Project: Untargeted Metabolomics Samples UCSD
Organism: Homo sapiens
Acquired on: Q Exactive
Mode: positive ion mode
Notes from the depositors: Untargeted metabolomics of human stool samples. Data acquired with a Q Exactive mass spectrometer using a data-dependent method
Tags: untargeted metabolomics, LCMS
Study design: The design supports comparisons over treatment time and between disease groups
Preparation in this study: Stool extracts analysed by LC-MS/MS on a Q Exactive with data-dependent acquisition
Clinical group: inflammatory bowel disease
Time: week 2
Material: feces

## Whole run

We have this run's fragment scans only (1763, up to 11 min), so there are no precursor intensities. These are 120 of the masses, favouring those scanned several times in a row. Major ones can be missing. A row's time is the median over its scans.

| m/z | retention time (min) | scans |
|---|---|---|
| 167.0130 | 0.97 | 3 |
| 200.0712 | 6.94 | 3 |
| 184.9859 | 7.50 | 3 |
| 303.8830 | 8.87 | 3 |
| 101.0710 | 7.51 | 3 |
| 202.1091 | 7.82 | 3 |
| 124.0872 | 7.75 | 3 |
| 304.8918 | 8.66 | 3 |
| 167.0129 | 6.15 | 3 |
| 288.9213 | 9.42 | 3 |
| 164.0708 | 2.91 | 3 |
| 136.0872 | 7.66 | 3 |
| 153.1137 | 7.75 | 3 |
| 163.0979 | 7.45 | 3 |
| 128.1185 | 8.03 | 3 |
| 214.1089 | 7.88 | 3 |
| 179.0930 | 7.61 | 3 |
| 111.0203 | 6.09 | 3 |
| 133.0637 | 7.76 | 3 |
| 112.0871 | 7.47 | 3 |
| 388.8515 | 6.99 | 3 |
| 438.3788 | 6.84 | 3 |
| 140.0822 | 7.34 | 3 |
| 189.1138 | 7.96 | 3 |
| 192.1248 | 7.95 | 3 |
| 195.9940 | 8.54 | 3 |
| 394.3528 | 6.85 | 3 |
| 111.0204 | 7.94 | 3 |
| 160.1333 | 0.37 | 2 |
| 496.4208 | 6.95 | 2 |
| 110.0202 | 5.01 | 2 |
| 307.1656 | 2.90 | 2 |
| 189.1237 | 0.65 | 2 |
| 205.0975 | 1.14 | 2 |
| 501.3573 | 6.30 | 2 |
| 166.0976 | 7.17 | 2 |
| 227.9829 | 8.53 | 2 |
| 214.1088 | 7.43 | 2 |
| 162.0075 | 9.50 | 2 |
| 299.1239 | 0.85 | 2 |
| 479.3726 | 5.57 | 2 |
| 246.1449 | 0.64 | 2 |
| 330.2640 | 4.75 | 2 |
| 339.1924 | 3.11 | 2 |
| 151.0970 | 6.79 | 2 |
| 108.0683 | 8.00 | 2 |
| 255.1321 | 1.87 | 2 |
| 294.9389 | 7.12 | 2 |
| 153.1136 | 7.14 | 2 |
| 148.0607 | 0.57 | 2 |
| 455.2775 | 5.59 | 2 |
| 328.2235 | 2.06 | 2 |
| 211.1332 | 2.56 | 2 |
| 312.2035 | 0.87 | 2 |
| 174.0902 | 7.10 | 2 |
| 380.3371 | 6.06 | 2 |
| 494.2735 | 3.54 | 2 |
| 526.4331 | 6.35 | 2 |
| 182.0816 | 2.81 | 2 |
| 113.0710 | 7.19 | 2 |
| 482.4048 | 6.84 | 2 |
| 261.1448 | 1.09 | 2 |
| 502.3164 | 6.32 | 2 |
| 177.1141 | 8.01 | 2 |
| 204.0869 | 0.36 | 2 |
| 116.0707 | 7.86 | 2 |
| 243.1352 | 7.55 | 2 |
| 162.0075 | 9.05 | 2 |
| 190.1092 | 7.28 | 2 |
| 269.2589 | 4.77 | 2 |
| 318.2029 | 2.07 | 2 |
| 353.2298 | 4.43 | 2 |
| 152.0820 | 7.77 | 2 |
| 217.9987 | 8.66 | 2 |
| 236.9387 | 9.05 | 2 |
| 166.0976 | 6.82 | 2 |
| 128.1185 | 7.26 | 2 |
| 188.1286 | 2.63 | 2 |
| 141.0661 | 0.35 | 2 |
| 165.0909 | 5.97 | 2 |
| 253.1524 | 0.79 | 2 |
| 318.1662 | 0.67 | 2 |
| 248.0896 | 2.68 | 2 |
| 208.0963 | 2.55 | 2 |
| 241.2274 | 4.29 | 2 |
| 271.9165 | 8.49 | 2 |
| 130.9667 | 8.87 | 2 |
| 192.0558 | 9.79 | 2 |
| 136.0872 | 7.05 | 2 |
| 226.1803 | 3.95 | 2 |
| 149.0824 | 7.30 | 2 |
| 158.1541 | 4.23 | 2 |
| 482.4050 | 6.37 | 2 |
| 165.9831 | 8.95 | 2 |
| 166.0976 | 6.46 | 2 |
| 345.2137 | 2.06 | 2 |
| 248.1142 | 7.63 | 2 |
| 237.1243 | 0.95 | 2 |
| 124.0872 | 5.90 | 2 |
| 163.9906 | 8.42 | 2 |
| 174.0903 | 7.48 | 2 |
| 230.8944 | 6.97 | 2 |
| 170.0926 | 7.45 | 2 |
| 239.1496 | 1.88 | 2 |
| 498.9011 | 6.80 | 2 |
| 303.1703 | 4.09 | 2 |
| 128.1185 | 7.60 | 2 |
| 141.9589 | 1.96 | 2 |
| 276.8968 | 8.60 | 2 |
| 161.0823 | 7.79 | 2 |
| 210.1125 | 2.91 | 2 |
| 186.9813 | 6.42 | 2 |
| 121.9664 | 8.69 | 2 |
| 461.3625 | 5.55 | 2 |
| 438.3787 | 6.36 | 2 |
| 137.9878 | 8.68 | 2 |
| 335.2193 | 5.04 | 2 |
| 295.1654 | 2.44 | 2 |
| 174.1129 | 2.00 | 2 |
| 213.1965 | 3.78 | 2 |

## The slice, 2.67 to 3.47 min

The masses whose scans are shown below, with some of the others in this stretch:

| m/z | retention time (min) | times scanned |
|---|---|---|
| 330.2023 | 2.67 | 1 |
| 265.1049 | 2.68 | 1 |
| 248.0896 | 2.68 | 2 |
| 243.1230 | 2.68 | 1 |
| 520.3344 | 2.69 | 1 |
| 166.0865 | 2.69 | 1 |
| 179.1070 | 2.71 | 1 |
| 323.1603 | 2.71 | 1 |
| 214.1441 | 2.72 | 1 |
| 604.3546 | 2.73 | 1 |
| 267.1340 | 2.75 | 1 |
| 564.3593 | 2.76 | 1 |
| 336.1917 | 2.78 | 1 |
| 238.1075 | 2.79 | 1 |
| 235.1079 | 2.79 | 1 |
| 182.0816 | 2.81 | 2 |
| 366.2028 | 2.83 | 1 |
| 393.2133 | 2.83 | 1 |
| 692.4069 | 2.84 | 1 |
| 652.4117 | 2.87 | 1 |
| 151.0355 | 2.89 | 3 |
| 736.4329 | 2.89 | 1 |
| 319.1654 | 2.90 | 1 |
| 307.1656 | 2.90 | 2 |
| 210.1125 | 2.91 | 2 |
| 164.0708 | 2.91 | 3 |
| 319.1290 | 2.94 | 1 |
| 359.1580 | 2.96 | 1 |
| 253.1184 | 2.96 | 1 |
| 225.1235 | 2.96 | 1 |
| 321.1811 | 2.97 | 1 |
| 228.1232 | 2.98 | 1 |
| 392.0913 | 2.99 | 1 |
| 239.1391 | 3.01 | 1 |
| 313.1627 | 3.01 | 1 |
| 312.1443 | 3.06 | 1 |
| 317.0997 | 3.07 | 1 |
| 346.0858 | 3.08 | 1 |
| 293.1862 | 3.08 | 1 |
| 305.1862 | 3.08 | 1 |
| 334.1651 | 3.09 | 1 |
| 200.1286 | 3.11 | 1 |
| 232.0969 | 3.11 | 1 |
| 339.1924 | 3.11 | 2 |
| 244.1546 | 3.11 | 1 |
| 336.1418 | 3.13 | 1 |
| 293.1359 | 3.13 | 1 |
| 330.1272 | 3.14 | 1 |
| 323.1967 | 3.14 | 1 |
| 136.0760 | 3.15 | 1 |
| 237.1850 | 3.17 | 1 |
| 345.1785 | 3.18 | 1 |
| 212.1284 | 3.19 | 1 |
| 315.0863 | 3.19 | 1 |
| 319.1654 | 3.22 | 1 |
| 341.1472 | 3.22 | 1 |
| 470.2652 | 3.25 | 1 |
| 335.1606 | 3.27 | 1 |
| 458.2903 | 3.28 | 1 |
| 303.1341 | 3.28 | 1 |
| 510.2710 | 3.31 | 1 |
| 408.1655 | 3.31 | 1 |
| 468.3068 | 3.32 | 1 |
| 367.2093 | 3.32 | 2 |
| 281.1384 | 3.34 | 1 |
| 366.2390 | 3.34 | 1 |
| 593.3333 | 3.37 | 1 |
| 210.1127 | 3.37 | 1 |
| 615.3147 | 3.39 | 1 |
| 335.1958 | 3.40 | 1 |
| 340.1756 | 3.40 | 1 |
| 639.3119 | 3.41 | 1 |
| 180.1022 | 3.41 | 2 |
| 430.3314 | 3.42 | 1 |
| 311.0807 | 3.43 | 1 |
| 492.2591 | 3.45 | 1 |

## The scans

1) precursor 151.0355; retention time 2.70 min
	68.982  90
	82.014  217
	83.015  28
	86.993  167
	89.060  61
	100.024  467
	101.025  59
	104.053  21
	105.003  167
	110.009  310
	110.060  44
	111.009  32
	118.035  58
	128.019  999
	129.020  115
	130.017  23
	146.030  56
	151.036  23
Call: Reads as magnesium adduct ion (MgC5H7N2O2+).

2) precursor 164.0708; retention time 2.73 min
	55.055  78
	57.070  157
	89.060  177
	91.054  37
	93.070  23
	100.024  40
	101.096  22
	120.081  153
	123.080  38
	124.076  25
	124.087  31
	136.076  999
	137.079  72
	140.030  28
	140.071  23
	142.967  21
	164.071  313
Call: The ion is C9H10NO2+.
Peak assignments:
- 164.071 C9H10NO2+ (precursor)
- 136.076 C8H10NO+
- 120.081 C8H10N+
- 55.055 C4H7+

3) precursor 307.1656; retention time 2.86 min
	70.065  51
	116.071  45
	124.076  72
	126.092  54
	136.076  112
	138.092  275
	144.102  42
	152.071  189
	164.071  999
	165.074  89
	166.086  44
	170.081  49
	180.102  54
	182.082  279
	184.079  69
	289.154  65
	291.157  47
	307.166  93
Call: The ion is C16H23N2O4+.
Peak assignments:
- 307.166 C16H23N2O4+ (precursor)
- 289.154 C16H21N2O3+
- 182.082 C9H12NO3+
- 180.102 C10H14NO2+
- 170.081 C8H12NO3+
- 166.086 C9H12NO2+
- 164.071 C9H10NO2+
- 152.071 C8H10NO2+
- 144.102 C7H14NO2+
- 138.092 C8H12NO+
- 136.076 C8H10NO+
- 126.092 C7H12NO+
- 124.076 C7H10NO+
- 116.071 C5H10NO2+
- 70.065 C4H8N+

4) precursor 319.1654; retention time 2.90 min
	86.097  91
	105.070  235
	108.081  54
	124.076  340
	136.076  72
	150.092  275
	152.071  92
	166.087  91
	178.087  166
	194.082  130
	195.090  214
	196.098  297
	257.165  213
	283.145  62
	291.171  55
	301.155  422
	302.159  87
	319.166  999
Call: The ion is C17H23N2O4+.
Peak assignments:
- 319.166 C17H23N2O4+ (precursor)
- 301.155 C17H21N2O3+
- 291.171 C16H23N2O3+
- 283.145 C17H19N2O2+
- 257.165 C16H21N2O+
- 196.098 C10H14NO3+
- 195.090 C10H13NO3+•
- 194.082 C10H12NO3+
- 178.087 C10H12NO2+
- 166.087 C9H12NO2+
- 152.071 C8H10NO2+
- 150.092 C9H12NO+
- 136.076 C8H10NO+
- 124.076 C7H10NO+
- 108.081 C7H10N+
- 105.070 C8H9+
- 86.097 C5H12N+

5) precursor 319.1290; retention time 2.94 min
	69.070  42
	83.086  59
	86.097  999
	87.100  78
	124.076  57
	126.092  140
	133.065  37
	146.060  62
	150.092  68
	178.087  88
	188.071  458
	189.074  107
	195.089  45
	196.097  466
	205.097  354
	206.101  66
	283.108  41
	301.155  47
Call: Reads as calcium adduct ion (CaC10H23N4O5+).

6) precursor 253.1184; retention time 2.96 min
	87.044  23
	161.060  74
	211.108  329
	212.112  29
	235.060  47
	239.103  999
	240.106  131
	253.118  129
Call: Likely formula C12H16N2O4 ([M+H]+, ion C12H17N2O4+).
Peak assignments:
- 253.118 C12H17N2O4+ (precursor)
- 239.103 C11H15N2O4+
- 211.108 C10H15N2O3+
- 161.060 C10H9O2+

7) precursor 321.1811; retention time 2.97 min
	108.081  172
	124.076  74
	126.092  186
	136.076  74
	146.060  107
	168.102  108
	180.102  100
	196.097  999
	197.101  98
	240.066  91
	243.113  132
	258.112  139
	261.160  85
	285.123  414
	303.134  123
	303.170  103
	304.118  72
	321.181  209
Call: The ion is C17H25N2O4+.
Peak assignments:
- 321.181 C17H25N2O4+ (precursor)
- 303.170 C17H23N2O3+
- 261.160 C15H21N2O2+
- 243.113 C14H15N2O2+
- 196.097 C10H14NO3+
- 180.102 C10H14NO2+
- 168.102 C9H14NO2+
- 146.060 C9H8NO+
- 136.076 C8H10NO+
- 126.092 C7H12NO+
- 124.076 C7H10NO+
- 108.081 C7H10N+

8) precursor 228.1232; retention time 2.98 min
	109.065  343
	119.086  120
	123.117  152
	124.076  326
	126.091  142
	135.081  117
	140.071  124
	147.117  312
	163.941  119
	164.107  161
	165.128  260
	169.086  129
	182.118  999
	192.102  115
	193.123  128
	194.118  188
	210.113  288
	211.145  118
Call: Likely formula C11H17NO4 ([M+H]+, ion C11H18NO4+).
Peak assignments:
- 210.113 C11H16NO3+
- 192.102 C11H14NO2+
- 182.118 C10H16NO2+
- 169.086 C9H13O3+
- 164.107 C10H14NO+
- 140.071 C7H10NO2+
- 135.081 C9H11O+
- 126.091 C7H12NO+
- 124.076 C7H10NO+
- 123.117 C9H15+
- 119.086 C9H11+
- 109.065 C7H9O+

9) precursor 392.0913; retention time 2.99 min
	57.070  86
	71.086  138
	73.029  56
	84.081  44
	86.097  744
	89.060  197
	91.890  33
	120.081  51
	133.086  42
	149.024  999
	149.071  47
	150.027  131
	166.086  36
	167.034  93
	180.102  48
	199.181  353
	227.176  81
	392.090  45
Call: Fragments with one fitting formula: 120.081 C8H10N+, 89.060 C4H9O2+, 86.097 C5H12N+, 73.029 C3H5O2+, 71.086 C5H11+, 57.070 C4H9+.

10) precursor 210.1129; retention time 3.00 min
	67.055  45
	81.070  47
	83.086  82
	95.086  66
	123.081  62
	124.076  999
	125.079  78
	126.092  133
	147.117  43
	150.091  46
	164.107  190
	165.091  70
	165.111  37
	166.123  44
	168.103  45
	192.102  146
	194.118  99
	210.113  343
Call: Comes out with scan 8, and together they fit one molecule, C11H17NO4, as [M+H]+ there and [M+H-H2O]+ here. So this ion is probably C11H16NO3+.
Peak assignments:
- 210.113 C11H16NO3+ (precursor)
- 192.102 C11H14NO2+
- 168.103 C9H14NO2+
- 166.123 C10H16NO+
- 165.091 C10H13O2+
- 164.107 C10H14NO+
- 150.091 C9H12NO+
- 126.092 C7H12NO+
- 124.076 C7H10NO+
- 123.081 C8H11O+
- 95.086 C7H11+
- 83.086 C6H11+
- 81.070 C6H9+
- 67.055 C5H7+

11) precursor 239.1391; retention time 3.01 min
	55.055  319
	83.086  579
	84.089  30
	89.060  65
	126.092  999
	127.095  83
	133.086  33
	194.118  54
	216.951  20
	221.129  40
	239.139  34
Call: The ion is C12H19N2O3+.
Peak assignments:
- 239.139 C12H19N2O3+ (precursor)
- 221.129 C12H17N2O2+
- 194.118 C11H16NO2+
- 126.092 C7H12NO+
- 83.086 C6H11+
- 55.055 C4H7+

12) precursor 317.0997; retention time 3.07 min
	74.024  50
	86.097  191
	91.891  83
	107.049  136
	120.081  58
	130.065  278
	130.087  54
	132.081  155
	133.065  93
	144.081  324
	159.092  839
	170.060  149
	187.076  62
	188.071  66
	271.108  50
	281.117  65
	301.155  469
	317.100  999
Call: Fragments with one fitting formula: 159.092 C10H11N2+, 144.081 C10H10N+, 132.081 C9H10N+, 130.087 C6H12NO2+, 130.065 C9H8N+, 120.081 C8H10N+, 107.049 C7H7O+, 86.097 C5H12N+, 74.024 C2H4NO2+.

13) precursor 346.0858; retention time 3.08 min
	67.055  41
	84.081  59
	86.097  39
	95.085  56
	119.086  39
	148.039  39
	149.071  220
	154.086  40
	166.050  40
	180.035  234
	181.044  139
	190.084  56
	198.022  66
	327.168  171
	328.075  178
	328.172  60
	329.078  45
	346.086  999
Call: Likely formula C16H15N3O4S ([M+H]+, ion C16H16N3O4S+).
Candidates for C16H15N3O4S [M+H]+, with the chance of each:
- COc1ccc2nc(SCc3[nH]cc(C)c(=O)c3C(=O)O)[nH]c2c1 (in silico) 0.11
- COc1ccc2nc(SCc3[nH]cc(C(=O)O)c(=O)c3C)[nH]c2c1 (in silico) 0.07
- something else 0.82
Peak assignments:
- 346.086 C16H16N3O4S+ (precursor)
- 328.075 C16H14N3O3S+
- 198.022 C8H8NO3S+
- 181.044 C8H9N2OS+
- 180.035 C8H8N2OS+•
- 166.050 C8H8NO3+
- 154.086 C8H12NO2+
- 149.071 C8H9N2O+
- 148.039 C8H6NO2+
- 119.086 C9H11+
- 95.085 C7H11+
- 84.081 C5H10N+
- 67.055 C5H7+

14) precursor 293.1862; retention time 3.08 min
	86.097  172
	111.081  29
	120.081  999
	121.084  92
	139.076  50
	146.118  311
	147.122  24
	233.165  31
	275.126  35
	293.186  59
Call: Likely formula C16H24N2O3 ([M+H]+, ion C16H25N2O3+). Likely class: Carboxylic acids and derivatives.
Candidates for C16H24N2O3 [M+H]+, with the chance of each:
- COC(=O)C(CC(C)C)NC(=O)C(N)Cc1ccccc1 0.46
- COC(=O)C(Cc1ccccc1)NC(=O)C(N)CC(C)C 0.07
- CCC(C)C(NC(=O)C(N)Cc1ccccc1)C(=O)OC (in silico) 0.03
- something else 0.44
Peak assignments:
- 293.186 C16H25N2O3+ (precursor)
- 146.118 C7H16NO2+
- 139.076 C8H11O2+
- 120.081 C8H10N+
- 86.097 C5H12N+

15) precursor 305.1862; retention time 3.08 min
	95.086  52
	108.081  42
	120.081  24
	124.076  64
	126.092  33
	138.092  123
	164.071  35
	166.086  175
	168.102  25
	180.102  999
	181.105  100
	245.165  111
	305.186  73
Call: The ion is C17H25N2O3+.
Peak assignments:
- 305.186 C17H25N2O3+ (precursor)
- 245.165 C15H21N2O+
- 180.102 C10H14NO2+
- 166.086 C9H12NO2+
- 138.092 C8H12NO+
- 124.076 C7H10NO+
- 108.081 C7H10N+
- 95.086 C7H11+

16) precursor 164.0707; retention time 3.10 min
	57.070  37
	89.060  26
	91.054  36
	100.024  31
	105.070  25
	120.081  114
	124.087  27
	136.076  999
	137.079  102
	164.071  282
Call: The ion is C9H10NO2+.
Peak assignments:
- 164.071 C9H10NO2+ (precursor)
- 136.076 C8H10NO+
- 120.081 C8H10N+

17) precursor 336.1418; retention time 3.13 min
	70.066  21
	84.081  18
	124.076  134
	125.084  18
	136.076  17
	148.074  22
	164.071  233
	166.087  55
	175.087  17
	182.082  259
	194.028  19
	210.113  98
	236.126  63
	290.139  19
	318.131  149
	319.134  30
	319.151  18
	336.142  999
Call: Ion formula probably C15H23NNaO6+. Another ion of the same compound would help confirm this.
Peak assignments:
- 336.142 C15H23NNaO6+ (precursor)
- 318.131 C15H21NNaO5+
- 236.126 C11H19NNaO3+
- 210.113 C11H16NO3+
- 182.082 C9H12NO3+
- 166.087 C9H12NO2+
- 164.071 C9H10NO2+
- 148.074 C7H11NNaO+
- 136.076 C8H10NO+
- 124.076 C7H10NO+
- 84.081 C5H10N+
- 70.066 C4H8N+

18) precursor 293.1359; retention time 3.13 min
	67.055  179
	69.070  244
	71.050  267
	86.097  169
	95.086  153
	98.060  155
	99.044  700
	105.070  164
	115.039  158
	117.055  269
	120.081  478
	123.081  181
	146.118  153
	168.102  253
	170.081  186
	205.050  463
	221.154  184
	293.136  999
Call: Fragments with one fitting formula: 170.081 C8H12NO3+, 168.102 C9H14NO2+, 146.118 C7H16NO2+, 123.081 C8H11O+, 120.081 C8H10N+, 117.055 C5H9O3+, 115.039 C5H7O3+, 105.070 C8H9+, 99.044 C5H7O2+, 98.060 C5H8NO+, 95.086 C7H11+, 86.097 C5H12N+, 71.050 C4H7O+, 69.070 C5H9+, 67.055 C5H7+.

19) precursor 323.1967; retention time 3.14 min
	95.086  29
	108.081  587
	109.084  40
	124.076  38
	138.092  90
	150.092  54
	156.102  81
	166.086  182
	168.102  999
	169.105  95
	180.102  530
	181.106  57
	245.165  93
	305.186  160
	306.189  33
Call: Ion formula probably C17H27N2O4+.
Peak assignments:
- 305.186 C17H25N2O3+
- 245.165 C15H21N2O+
- 180.102 C10H14NO2+
- 168.102 C9H14NO2+
- 166.086 C9H12NO2+
- 156.102 C8H14NO2+
- 150.092 C9H12NO+
- 138.092 C8H12NO+
- 108.081 C7H10N+

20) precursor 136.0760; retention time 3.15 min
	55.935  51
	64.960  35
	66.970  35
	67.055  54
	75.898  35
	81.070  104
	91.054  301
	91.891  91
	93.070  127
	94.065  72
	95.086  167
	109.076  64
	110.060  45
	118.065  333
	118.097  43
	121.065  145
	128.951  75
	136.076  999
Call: The ion is C8H10NO+.
Peak assignments:
- 136.076 C8H10NO+ (precursor)
- 118.065 C8H8N+
- 110.060 C6H8NO+
- 94.065 C6H8N+
- 93.070 C7H9+
- 91.054 C7H7+
- 81.070 C6H9+
- 67.055 C5H7+

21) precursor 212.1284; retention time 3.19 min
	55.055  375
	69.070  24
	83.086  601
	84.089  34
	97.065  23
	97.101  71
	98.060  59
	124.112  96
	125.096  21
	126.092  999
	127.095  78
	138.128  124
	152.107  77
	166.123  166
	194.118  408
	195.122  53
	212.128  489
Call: The ion is C11H18NO3+.
Peak assignments:
- 212.128 C11H18NO3+ (precursor)
- 194.118 C11H16NO2+
- 166.123 C10H16NO+
- 152.107 C9H14NO+
- 138.128 C9H16N+
- 126.092 C7H12NO+
- 124.112 C8H14N+
- 98.060 C5H8NO+
- 97.101 C7H13+
- 83.086 C6H11+
- 55.055 C4H7+

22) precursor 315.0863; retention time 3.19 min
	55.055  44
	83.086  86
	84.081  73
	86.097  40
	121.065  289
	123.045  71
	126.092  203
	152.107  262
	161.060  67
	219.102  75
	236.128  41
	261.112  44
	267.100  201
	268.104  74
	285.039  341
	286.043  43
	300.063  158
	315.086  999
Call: Fragments with one fitting formula: 152.107 C9H14NO+, 126.092 C7H12NO+, 123.045 C7H7O2+, 121.065 C8H9O+, 86.097 C5H12N+, 84.081 C5H10N+, 83.086 C6H11+, 55.055 C4H7+.

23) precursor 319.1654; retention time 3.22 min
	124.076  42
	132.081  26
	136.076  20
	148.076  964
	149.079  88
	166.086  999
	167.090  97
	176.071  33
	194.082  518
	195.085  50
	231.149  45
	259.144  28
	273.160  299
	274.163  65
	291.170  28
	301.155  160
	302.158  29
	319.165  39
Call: Likely formula C17H22N2O4 ([M+H]+, ion C17H23N2O4+).
Peak assignments:
- 319.165 C17H23N2O4+ (precursor)
- 301.155 C17H21N2O3+
- 273.160 C16H21N2O2+
- 231.149 C14H19N2O+
- 194.082 C10H12NO3+
- 166.086 C9H12NO2+
- 148.076 C9H10NO+
- 124.076 C7H10NO+

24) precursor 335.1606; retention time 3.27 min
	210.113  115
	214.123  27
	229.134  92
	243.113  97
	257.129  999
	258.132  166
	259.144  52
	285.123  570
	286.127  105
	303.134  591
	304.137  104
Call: Likely formula C17H22N2O5 ([M+H]+, ion C17H23N2O5+).
Peak assignments:
- 303.134 C16H19N2O4+
- 285.123 C16H17N2O3+
- 259.144 C15H19N2O2+
- 257.129 C15H17N2O2+
- 243.113 C14H15N2O2+
- 229.134 C14H17N2O+
- 210.113 C11H16NO3+

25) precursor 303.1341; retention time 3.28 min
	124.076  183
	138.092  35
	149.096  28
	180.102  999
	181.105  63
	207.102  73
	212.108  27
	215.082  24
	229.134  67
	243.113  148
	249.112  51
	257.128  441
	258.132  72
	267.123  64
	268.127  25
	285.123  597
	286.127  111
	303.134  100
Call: The ion is C16H19N2O4+.
Peak assignments:
- 303.134 C16H19N2O4+ (precursor)
- 285.123 C16H17N2O3+
- 257.128 C15H17N2O2+
- 249.112 C14H17O4+
- 243.113 C14H15N2O2+
- 229.134 C14H17N2O+
- 207.102 C12H15O3+
- 180.102 C10H14NO2+
- 124.076 C7H10NO+

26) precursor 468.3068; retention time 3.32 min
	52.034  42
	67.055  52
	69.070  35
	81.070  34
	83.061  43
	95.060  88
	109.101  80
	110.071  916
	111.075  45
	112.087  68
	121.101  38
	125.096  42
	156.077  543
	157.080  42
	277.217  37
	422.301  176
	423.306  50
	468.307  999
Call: Likely formula C24H41N3O6 ([M+H]+, ion C24H42N3O6+).
Peak assignments:
- 468.307 C24H42N3O6+ (precursor)
- 422.301 C23H40N3O4+
- 277.217 C18H29O2+
- 156.077 C6H10N3O2+
- 125.096 C8H13O+
- 121.101 C9H13+
- 112.087 C5H10N3+
- 110.071 C5H8N3+
- 109.101 C8H13+
- 95.060 C5H7N2+
- 83.061 C4H7N2+
- 67.055 C5H7+

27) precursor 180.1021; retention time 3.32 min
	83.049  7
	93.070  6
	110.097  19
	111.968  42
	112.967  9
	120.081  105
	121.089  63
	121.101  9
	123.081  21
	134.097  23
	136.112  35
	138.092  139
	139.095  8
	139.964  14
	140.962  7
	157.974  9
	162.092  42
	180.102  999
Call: The ion is C10H14NO2+.
Peak assignments:
- 180.102 C10H14NO2+ (precursor)
- 162.092 C10H12NO+
- 138.092 C8H12NO+
- 136.112 C9H14N+
- 134.097 C9H12N+
- 123.081 C8H11O+
- 121.101 C9H13+
- 121.089 C8H11N+•
- 120.081 C8H10N+
- 110.097 C7H12N+
- 93.070 C7H9+
- 83.049 C5H7O+

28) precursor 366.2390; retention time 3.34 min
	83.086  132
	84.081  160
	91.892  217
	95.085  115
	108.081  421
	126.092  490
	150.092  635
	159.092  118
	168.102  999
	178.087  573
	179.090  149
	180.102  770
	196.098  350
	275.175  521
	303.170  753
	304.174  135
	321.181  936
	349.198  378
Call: Precursor loses C2H7N to 321.181, C3H9NO2 to 275.175. Candidate ion formulas, none certain: C19H32N3O4+ 0.70. The first would be C19H31N3O4 as [M+H]+. If C19H32N3O4+: fragment formulas: 321.181 C17H25N2O4+, 303.170 C17H23N2O3+, 275.175 C16H23N2O2+, 196.098 C10H14NO3+, 180.102 C10H14NO2+, 178.087 C10H12NO2+, 168.102 C9H14NO2+, 159.092 C10H11N2+, 150.092 C9H12NO+, 126.092 C7H12NO+, 108.081 C7H10N+, 95.085 C7H11+, 84.081 C5H10N+, 83.086 C6H11+.

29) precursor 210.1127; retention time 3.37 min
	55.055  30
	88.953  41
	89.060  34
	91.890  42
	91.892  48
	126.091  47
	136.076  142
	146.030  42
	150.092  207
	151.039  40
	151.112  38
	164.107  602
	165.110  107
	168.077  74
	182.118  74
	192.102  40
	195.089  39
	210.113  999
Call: The ion is C11H16NO3+.
Peak assignments:
- 210.113 C11H16NO3+ (precursor)
- 192.102 C11H14NO2+
- 182.118 C10H16NO2+
- 164.107 C10H14NO+
- 151.112 C10H15O+
- 151.039 C8H7O3+
- 150.092 C9H12NO+
- 136.076 C8H10NO+
- 126.091 C7H12NO+
- 55.055 C4H7+

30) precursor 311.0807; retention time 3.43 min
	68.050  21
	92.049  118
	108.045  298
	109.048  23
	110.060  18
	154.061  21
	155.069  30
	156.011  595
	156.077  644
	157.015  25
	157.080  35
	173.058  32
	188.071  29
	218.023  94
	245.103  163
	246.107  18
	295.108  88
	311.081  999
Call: Putatively Sulfadimethoxine (C12H14N4O4S, [M+H]+): COc1cc(NS(=O)(=O)c2ccc(N)cc2)nc(OC)n1 The isomer Sulfadoxine (COc1ncnc(NS(=O)(=O)c2ccc(N)cc2)c1OC) fits about as well. Class: Benzenoids > Benzene and substituted derivatives.
Peak assignments:
- 311.081 C12H15N4O4S+ (precursor)
- 245.103 C12H13N4O2+
- 218.023 C6H8N3O4S+
- 156.077 C6H10N3O2+
- 156.011 C6H6NO2S+
- 154.061 C6H8N3O2+
- 110.060 C6H8NO+
- 108.045 C6H6NO+
- 92.049 C6H6N+

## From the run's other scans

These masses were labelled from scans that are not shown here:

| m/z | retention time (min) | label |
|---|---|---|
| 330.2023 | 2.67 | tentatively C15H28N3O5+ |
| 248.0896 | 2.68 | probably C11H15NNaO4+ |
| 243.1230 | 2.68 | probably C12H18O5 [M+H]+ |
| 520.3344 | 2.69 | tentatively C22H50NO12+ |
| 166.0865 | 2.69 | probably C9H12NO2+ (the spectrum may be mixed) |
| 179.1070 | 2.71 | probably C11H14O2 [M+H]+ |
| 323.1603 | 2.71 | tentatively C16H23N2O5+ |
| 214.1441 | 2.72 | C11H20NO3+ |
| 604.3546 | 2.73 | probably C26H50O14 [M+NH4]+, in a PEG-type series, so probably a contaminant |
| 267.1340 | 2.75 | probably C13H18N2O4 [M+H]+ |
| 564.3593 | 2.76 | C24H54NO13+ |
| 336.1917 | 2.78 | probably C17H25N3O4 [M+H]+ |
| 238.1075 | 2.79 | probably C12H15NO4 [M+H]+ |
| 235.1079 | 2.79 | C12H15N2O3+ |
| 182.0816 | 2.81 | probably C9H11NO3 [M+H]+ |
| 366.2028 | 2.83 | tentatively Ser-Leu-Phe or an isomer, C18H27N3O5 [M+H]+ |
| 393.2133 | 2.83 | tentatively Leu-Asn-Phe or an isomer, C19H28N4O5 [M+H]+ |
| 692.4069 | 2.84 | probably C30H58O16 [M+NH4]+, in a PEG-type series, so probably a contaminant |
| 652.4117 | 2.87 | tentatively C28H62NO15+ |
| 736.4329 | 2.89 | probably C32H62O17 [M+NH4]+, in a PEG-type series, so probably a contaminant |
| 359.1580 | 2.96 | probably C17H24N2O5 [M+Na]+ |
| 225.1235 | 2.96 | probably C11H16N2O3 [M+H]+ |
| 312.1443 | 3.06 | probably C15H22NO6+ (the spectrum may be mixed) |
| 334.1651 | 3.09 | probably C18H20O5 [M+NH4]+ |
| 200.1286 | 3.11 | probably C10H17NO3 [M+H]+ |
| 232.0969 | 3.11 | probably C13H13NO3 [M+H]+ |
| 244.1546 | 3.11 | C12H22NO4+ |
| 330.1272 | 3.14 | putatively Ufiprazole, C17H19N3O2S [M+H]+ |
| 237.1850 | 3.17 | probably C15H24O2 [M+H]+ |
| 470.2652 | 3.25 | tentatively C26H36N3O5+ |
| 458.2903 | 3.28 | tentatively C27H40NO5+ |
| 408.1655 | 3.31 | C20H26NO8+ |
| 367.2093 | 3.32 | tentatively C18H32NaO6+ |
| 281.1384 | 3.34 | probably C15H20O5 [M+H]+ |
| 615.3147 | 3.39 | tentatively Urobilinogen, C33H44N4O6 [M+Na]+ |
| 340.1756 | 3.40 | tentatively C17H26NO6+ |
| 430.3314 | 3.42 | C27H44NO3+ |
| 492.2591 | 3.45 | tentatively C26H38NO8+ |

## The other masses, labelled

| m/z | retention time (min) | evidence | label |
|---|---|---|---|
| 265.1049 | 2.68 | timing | probably [M+Na]+ of the molecule that gives 243.1230 (C12H18O5) |
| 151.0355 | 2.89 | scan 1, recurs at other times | probably a magnesium adduct ion (perhaps background, or a peak's tail) |
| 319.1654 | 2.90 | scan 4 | C17H23N2O4+ |
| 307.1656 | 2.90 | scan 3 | C16H23N2O4+ |
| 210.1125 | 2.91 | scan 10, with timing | probably [M+H-H2O]+ of the molecule that gives 228.1232 (C11H17NO4) |
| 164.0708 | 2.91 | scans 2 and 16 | C9H10NO2+ |
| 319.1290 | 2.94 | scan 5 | probably a calcium adduct ion |
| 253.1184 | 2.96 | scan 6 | probably C12H16N2O4 [M+H]+ |
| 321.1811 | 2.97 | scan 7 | C17H25N2O4+ |
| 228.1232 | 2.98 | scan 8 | probably C11H17NO4 [M+H]+ |
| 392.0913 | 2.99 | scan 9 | unassigned |
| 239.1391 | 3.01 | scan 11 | C12H19N2O3+ |
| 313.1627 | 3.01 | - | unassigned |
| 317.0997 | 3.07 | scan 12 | unassigned |
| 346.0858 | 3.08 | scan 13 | probably C16H15N3O4S [M+H]+ |
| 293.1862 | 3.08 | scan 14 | probably C16H24N2O3 [M+H]+ |
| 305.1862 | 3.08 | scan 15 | C17H25N2O3+ |
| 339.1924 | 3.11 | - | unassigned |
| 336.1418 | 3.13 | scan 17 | tentatively C15H23NNaO6+ |
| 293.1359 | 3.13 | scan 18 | unassigned |
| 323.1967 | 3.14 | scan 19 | tentatively C17H27N2O4+ |
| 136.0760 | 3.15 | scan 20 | C8H10NO+ |
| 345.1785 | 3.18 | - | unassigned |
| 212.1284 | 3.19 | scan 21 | C11H18NO3+ |
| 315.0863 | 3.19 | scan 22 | unassigned |
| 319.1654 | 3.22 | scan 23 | probably C17H22N2O4 [M+H]+ |
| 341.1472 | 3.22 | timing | probably [M+Na]+ of the molecule that gives 319.1654 (C17H22N2O4) |
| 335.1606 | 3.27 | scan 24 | probably C17H22N2O5 [M+H]+ |
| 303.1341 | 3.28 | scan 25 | C16H19N2O4+ |
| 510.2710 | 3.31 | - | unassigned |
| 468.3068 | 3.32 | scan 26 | probably C24H41N3O6 [M+H]+ |
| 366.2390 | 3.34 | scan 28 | unassigned |
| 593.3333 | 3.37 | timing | probably [M+H]+ of the molecule that gives 615.3147 (tentatively Urobilinogen) |
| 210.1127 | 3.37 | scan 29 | C11H16NO3+ |
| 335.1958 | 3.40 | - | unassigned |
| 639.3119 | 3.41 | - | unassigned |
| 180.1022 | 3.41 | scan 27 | C10H14NO2+ |
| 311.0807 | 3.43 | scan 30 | putatively Sulfadimethoxine or an isomer, C12H14N4O4S [M+H]+, often an added standard |

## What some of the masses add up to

- At 2.68 min, 2 masses probably come from one molecule, C12H18O5: 243.1230 [M+H]+ and 265.1049 [M+Na]+.
- At 2.98 min, 2 masses probably come from one molecule, C11H17NO4: 228.1232 [M+H]+ and 210.1125 [M+H-H2O]+.
- At 3.22 min, 2 masses probably come from one molecule, C17H22N2O4: 319.1654 [M+H]+ and 341.1472 [M+Na]+.
- At 3.39 min, 2 masses probably come from one molecule, tentatively Urobilinogen (C33H44N4O6): 615.3147 [M+Na]+ and 593.3333 [M+H]+.